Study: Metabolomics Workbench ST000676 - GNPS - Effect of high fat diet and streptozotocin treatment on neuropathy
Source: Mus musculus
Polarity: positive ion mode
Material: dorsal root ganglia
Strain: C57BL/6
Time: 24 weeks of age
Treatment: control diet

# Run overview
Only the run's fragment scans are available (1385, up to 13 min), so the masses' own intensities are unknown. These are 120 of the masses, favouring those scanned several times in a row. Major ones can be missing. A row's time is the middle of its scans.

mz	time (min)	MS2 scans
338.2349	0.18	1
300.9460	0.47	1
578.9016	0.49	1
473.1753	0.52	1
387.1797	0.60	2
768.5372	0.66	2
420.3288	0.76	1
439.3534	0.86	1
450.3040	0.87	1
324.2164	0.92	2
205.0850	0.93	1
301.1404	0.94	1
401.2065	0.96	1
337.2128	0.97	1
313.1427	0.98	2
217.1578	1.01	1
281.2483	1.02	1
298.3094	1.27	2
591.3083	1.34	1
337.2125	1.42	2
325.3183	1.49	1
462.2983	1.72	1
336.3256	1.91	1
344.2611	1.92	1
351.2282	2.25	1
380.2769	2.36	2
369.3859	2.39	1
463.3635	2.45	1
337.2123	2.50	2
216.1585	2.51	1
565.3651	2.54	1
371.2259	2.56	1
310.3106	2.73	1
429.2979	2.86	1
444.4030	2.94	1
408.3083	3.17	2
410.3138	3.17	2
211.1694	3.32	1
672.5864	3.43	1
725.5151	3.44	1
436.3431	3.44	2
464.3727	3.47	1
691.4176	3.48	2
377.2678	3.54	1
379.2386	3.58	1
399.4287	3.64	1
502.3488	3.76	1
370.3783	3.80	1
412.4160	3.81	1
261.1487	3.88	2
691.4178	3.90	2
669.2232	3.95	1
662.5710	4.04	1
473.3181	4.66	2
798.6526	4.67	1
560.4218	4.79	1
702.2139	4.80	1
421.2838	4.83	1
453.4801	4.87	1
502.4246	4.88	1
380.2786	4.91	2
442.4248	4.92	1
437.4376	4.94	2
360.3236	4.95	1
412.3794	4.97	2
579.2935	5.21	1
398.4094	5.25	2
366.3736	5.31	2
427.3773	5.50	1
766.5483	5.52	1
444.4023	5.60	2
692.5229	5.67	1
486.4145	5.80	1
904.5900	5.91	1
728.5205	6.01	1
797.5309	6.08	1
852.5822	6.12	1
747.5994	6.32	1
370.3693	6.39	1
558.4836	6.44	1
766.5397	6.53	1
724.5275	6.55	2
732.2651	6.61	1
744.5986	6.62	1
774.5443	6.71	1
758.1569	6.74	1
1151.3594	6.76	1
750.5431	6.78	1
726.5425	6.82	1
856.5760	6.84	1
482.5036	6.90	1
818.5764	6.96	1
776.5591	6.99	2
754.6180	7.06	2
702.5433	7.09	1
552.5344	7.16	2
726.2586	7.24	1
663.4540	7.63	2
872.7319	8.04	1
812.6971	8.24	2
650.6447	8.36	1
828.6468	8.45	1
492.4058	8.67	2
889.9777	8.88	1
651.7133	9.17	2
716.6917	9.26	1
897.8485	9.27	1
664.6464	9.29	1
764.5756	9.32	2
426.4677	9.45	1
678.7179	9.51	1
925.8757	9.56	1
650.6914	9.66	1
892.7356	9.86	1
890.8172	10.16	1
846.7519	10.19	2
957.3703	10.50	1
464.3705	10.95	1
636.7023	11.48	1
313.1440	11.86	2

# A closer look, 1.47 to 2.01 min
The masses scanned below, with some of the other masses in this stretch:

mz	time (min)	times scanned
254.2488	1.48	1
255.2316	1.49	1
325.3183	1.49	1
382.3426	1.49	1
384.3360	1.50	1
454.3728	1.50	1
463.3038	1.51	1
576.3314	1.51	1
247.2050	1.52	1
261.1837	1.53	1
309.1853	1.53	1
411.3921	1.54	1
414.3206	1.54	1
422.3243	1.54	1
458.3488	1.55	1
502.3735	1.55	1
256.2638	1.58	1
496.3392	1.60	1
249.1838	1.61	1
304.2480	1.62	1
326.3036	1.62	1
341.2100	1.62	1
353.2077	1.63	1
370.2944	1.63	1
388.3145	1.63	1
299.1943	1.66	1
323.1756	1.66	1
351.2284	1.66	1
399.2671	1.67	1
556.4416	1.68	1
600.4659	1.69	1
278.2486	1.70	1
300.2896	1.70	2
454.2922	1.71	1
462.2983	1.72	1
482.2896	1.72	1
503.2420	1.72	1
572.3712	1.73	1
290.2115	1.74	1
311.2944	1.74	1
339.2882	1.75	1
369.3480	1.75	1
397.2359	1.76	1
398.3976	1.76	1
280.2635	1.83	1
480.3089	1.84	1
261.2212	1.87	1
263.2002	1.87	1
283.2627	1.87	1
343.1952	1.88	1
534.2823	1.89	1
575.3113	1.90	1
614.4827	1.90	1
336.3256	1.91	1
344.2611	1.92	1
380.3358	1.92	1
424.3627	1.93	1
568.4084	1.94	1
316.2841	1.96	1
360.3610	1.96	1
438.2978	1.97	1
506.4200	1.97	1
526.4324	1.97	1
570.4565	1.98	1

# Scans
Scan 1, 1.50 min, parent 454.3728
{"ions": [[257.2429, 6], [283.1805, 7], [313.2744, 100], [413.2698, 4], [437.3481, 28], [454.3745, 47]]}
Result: Tentative composition C23H52NO7+. A better scan would help confirm this.

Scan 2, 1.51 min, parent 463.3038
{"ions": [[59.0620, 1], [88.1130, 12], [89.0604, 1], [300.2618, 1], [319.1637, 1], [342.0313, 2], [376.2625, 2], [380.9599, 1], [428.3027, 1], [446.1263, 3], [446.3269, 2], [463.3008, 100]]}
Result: The ion is C25H44NaO6+. Another ion of the same compound would help confirm this.

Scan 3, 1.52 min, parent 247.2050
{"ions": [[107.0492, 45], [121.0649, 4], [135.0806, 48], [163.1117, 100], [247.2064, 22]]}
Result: Tentative composition C17H27O+.
Peak assignments: 107.0492 = C7H7O+ | 121.0649 = C8H9O+ | 135.0806 = C9H11O+ | 163.1117 = C11H15O+ loss of C6H12 | 247.2064 = C17H27O+ (precursor)

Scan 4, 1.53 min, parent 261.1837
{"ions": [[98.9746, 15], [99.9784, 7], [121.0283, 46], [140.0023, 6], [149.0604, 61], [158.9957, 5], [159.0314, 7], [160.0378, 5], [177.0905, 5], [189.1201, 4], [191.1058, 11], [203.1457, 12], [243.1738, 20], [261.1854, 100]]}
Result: The ion is C17H25O2+.
Peak assignments: 121.0283 = C7H5O2+ | 149.0604 = C9H9O2+ | 177.0905 = C11H13O2+ loss of C6H12 | 191.1058 = C12H15O2+ loss of C5H10 | 243.1738 = C17H23O+ loss of H2O | 261.1854 = C17H25O2+ (precursor)

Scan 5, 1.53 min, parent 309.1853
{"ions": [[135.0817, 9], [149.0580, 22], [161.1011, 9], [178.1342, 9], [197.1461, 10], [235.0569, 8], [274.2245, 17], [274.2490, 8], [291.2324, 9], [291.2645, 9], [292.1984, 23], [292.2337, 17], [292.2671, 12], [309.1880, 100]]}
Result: By mass alone: 135.0817 C9H11O+.

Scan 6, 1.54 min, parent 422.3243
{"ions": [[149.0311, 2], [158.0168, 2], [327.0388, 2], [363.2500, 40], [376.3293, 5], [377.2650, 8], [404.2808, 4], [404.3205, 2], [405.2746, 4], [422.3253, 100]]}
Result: A weak lead: CAR 16:0, C23H45NO4, [M+Na]+.
Peak assignments: 363.2500 = C20H36NaO4+ loss of C3H9N | 377.2650 = C21H38NaO4+ loss of C2H7N | 422.3253 = C23H45NNaO4+ (precursor)

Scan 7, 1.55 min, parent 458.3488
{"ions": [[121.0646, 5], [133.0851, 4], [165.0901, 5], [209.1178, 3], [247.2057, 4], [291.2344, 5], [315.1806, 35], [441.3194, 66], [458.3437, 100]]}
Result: Ranked ion formulas (unconfirmed): C25H48NO6+ 0.82. Top candidate: [M+NH4]+ of C25H44O6. Assuming C25H48NO6+: peaks explained: 441.3194 C25H45O6+, 315.1806 C16H27O6+, 247.2057 C17H27O+, 209.1178 C12H17O3+, 165.0901 C10H13O2+, 121.0646 C8H9O+.

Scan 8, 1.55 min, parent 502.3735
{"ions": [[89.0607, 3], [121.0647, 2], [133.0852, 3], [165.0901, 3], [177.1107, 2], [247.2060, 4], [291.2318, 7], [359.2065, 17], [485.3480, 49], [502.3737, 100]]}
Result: Ion C27H52NO7+, likely [M+NH4]+ of C27H48O7; structure open. Class: Benzene and substituted derivatives.
Candidates for C27H48O7 [M+NH4]+, with the chance of each: CCCCCCC(C)(C)c1ccc(OCCOCCOCCOCCOCCOCCO)cc1 (13%) | CCCCCCCCCc1ccc(OCCOCCOCCOCCOCCOCCO)cc1 (12%) | not listed (75%)
Peak assignments: 121.0647 = C8H9O+ | 165.0901 = C10H13O2+ | 247.2060 = C17H27O+ | 359.2065 = C18H31O7+ | 485.3480 = C27H49O7+ loss of NH3 | 502.3737 = C27H52NO7+ (precursor)

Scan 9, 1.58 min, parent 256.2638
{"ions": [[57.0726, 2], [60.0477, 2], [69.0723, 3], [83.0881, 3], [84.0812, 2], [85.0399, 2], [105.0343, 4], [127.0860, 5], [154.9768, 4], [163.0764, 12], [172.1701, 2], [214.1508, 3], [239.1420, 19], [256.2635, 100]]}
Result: Tentative composition C16H34NO+.

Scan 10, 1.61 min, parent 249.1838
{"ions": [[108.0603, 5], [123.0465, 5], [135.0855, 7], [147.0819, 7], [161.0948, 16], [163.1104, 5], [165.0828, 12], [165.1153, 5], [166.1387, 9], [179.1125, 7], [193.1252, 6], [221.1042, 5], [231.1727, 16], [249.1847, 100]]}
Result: Precursor loses H2O to 231.1727.

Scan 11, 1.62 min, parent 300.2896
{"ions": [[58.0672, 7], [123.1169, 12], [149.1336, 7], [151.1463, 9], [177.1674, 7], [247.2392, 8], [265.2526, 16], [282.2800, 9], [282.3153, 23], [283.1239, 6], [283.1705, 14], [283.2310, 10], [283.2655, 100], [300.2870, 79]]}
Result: Ranked ion formulas (unconfirmed): C18H38NO2+ 0.88. Top candidate: [M+H]+ of C18H37NO2. Assuming C18H38NO2+: fragment formulas: 283.2655 C18H35O2+, 282.2800 C18H36NO+, 265.2526 C18H33O+, 149.1336 C11H17+, 123.1169 C9H15+. Precursor loses H2O + NH3 to 265.2526.

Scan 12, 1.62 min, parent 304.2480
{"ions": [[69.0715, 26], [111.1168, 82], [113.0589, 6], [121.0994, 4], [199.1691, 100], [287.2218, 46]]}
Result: Ranked ion formulas (unconfirmed): C16H34NO4+ 0.92. Assuming C16H34NO4+: assigned ions: 287.2218 C16H31O4+, 199.1691 C12H23O2+, 113.0589 C6H9O2+, 111.1168 C8H15+. Precursor loses NH3 to 287.2218.

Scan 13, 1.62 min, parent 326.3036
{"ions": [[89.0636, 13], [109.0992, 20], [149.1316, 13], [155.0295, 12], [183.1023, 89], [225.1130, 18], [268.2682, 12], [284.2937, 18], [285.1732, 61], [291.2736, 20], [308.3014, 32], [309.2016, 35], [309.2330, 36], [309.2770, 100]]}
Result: Tentative composition C20H40NO2+.

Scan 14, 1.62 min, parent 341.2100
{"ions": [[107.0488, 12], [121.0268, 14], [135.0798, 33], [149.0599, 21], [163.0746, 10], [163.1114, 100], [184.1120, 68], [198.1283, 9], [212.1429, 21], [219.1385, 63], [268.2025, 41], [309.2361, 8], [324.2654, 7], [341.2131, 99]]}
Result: Ion C22H29O3+, likely [M+H]+ of C22H28O3; structure open.
Peak assignments: 107.0488 = C7H7O+ | 135.0798 = C9H11O+ | 149.0599 = C9H9O2+ | 163.0746 = C10H11O2+ | 163.1114 = C11H15O+ | 219.1385 = C14H19O2+ | 341.2131 = C22H29O3+ (precursor)

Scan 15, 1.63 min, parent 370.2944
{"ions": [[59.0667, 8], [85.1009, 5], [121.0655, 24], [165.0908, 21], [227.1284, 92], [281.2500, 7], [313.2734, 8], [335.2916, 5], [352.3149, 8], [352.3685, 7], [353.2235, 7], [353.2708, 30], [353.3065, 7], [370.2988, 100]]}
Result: Tentatively CCCCCCC(C)(C)c1ccc(OCCOCCOCCO)cc1 or a related isomer (C21H36O4, [M+NH4]+).
Candidates for C21H36O4 [M+NH4]+, with the chance of each: CCCCCCC(C)(C)c1ccc(OCCOCCOCCO)cc1 (43%) | 2-[2-[2-(4-nonylphenoxy)ethoxy]ethoxy]ethanol, CCCCCCCCCc1ccc(OCCOCCOCCO)cc1 (3%) | not listed (54%)
Peak assignments: 85.1009 = C6H13+ | 121.0655 = C8H9O+ | 165.0908 = C10H13O2+ | 227.1284 = C12H19O4+ | 281.2500 = C18H33O2+ loss of C3H7NO2 | 313.2734 = C19H37O3+ loss of C2H3NO | 353.2708 = C21H37O4+ loss of NH3 | 370.2988 = C21H40NO4+ (precursor)

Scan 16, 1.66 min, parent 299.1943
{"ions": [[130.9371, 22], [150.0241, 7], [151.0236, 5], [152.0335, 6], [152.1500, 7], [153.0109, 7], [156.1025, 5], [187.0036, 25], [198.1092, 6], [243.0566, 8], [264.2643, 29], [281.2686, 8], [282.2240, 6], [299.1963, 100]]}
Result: No annotation.

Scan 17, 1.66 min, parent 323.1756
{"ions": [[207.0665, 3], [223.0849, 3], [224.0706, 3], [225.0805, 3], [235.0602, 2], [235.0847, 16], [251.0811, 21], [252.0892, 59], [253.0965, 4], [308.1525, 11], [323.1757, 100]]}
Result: Tentatively 1-(methylamino)-4-(pentylamino)anthracene-9,10-dione, CCCCCNc1ccc(NC)c2c1C(=O)c1ccccc1C2=O or a related isomer (C20H22N2O2, [M+H]+).
Candidates for C20H22N2O2 [M+H]+, with the chance of each: 1-(methylamino)-4-(pentylamino)anthracene-9,10-dione, CCCCCNc1ccc(NC)c2c1C(=O)c1ccccc1C2=O (30%) | not listed (70%)
Peak assignments: 224.0706 = C14H10NO2+ loss of C6H13N | 251.0811 = C15H11N2O2+ loss of C5H12 | 253.0965 = C15H13N2O2+ loss of C5H10 | 323.1757 = C20H23N2O2+ (precursor)

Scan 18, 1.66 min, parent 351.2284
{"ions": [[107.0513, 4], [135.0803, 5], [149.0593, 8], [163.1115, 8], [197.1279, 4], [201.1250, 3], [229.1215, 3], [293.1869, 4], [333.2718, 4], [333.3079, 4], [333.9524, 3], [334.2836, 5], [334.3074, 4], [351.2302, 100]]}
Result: Ranked ion formulas (unconfirmed): C19H31N2O4+ 0.25.

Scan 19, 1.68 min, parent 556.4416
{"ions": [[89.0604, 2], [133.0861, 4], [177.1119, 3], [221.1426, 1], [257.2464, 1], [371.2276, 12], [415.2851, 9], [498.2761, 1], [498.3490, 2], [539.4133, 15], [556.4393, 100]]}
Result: Tentatively Octaethylene glycol monododecyl ether, CCCCCCCCCCCCOCCOCCOCCOCCOCCOCCOCCOCCO or a related isomer (C28H58O9, [M+NH4]+). Class: Organooxygen compounds.
Peak assignments: 89.0604 = C4H9O2+ | 133.0861 = C6H13O3+ | 177.1119 = C8H17O4+ | 257.2464 = C16H33O2+ | 371.2276 = C16H35O9+ | 539.4133 = C28H59O9+ loss of NH3 | 556.4393 = C28H62NO9+ (precursor)

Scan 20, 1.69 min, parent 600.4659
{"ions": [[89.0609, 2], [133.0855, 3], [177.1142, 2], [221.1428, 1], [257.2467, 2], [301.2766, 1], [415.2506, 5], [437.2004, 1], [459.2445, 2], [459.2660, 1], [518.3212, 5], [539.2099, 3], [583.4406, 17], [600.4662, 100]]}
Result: Tentatively Polidocanol, CCCCCCCCCCCCOCCOCCOCCOCCOCCOCCOCCOCCOCCO or a related isomer (C30H62O10, [M+NH4]+). Class: Organooxygen compounds.
Peak assignments: 89.0609 = C4H9O2+ | 133.0855 = C6H13O3+ | 257.2467 = C16H33O2+ | 583.4406 = C30H63O10+ loss of NH3 | 600.4662 = C30H66NO10+ (precursor)

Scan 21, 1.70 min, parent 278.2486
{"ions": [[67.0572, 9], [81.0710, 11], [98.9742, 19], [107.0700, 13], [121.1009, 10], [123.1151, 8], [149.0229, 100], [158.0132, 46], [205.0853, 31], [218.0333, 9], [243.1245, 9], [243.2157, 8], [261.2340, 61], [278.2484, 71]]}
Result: By mass alone: 121.1009 C9H13+, 81.0710 C6H9+.

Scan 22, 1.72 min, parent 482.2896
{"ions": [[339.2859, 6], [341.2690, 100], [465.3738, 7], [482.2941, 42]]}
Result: The ion is C22H45NO8P+. Class: Glycerophospholipids.
Peak assignments: 341.2690 = C20H37O4+

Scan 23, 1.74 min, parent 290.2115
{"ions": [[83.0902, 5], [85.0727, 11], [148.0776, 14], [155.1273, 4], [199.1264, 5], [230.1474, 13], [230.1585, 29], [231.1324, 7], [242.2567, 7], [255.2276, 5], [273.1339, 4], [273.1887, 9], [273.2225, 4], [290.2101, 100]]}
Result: Tentative composition C18H28NO2+.

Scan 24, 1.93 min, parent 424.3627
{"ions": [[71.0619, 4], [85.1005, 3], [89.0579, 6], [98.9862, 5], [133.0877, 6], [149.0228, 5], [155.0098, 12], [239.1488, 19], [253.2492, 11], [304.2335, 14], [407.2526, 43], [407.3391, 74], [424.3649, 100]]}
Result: Tentatively Laureth-5, CCCCCCCCCCCCOCCOCCOCCOCCOCCO or a related isomer (C22H46O6, [M+NH4]+). Class: Organooxygen compounds. A better scan would help confirm this.
Peak assignments: 85.1005 = C6H13+ | 239.1488 = C10H23O6+ | 407.3391 = C22H47O6+ loss of NH3 | 424.3649 = C22H50NO6+ (precursor)

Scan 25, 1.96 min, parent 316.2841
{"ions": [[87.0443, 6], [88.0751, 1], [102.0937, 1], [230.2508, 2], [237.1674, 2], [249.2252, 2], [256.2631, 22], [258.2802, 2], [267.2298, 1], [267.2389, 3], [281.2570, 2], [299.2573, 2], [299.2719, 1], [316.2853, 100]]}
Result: Tentative composition C18H38NO3+. Another ion of the same compound would help confirm this.
Peak assignments: 87.0443 = C4H7O2+ | 88.0751 = C4H10NO+ | 256.2631 = C16H34NO+ loss of C2H4O2 | 258.2802 = C16H36NO+ loss of C2H2O2 | 299.2573 = C18H35O3+ loss of NH3 | 316.2853 = C18H38NO3+ (precursor)

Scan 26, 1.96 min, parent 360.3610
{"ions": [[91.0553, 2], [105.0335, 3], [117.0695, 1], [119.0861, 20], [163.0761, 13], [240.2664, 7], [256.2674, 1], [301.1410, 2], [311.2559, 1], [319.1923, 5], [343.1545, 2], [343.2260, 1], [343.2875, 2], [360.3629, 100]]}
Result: Tentatively (4-ethylphenyl)methyl-dimethyl-tetradecylazanium, CCCCCCCCCCCCCC[N+](C)(C)Cc1ccc(CC)cc1 or a related isomer (C25H46N, [M]+).

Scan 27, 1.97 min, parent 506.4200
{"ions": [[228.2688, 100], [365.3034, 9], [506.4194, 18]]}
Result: Tentative composition C31H56NO4+. A better scan would help confirm this.
Peak assignments: 228.2688 = C15H34N+ | 365.3034 = C23H41O3+ | 506.4194 = C31H56NO4+ (precursor)

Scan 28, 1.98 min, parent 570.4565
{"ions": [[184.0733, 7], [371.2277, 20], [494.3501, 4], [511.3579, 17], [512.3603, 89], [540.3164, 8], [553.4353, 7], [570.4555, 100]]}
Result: Ion C29H64NO9+, likely [M+NH4]+ of C29H60O9; structure open.

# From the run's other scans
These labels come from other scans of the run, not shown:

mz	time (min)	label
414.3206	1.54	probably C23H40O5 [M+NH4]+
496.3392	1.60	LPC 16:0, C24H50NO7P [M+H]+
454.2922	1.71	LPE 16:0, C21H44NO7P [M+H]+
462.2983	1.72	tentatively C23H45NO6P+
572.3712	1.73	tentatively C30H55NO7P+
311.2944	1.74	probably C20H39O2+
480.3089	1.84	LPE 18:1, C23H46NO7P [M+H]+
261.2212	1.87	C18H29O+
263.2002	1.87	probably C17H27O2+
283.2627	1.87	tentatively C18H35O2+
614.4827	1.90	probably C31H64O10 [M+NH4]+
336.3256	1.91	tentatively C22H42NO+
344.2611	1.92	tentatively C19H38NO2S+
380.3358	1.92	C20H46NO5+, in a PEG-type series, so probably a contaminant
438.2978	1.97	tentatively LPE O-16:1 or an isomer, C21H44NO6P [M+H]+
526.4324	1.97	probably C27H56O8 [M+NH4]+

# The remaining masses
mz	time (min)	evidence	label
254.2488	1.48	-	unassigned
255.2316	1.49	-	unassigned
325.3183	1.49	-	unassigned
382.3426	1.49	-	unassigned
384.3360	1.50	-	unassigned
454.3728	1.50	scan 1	tentatively C23H52NO7+
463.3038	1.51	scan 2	probably C25H44NaO6+
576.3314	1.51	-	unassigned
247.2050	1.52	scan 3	tentatively C17H27O+
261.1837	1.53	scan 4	C17H25O2+
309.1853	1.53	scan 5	unassigned
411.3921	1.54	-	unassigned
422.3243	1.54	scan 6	tentatively CAR 16:0, C23H45NO4 [M+Na]+
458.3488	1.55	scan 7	unassigned
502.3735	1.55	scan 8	probably C27H48O7 [M+NH4]+
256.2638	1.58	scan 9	tentatively C16H34NO+
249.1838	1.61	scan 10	unassigned
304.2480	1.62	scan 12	unassigned
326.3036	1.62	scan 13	tentatively C20H40NO2+
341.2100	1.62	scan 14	probably C22H28O3 [M+H]+
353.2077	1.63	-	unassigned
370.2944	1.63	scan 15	tentatively CCCCCCC(C)(C)c1ccc(OCCOCCOCCO)cc1 or an isomer, C21H36O4 [M+NH4]+, usually a lab contaminant
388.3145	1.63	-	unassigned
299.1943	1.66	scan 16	unassigned
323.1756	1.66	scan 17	tentatively 1-(methylamino)-4-(pentylamino)anthracene-9,10-dione or an isomer, C20H22N2O2 [M+H]+
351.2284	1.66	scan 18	unassigned
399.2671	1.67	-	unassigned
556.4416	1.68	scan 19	tentatively Octaethylene glycol monododecyl ether or an isomer, C28H58O9 [M+NH4]+, usually a lab contaminant
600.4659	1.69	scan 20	tentatively Polidocanol or an isomer, C30H62O10 [M+NH4]+, usually a lab contaminant
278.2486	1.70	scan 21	unassigned
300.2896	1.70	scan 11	unassigned
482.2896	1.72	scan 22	C22H45NO8P+
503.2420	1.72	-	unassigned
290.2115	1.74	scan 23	tentatively C18H28NO2+
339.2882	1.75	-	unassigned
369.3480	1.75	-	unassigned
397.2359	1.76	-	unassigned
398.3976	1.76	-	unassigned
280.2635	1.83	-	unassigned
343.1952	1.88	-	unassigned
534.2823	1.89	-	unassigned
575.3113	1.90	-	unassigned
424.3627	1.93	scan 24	tentatively Laureth-5 or an isomer, C22H46O6 [M+NH4]+, usually a lab contaminant
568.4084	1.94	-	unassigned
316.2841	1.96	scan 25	tentatively C18H38NO3+
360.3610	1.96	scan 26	tentatively (4-ethylphenyl)methyl-dimethyl-tetradecylazanium or an isomer, C25H46N [M]+, usually a lab contaminant
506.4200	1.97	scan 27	tentatively C31H56NO4+
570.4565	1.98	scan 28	probably C29H60O9 [M+NH4]+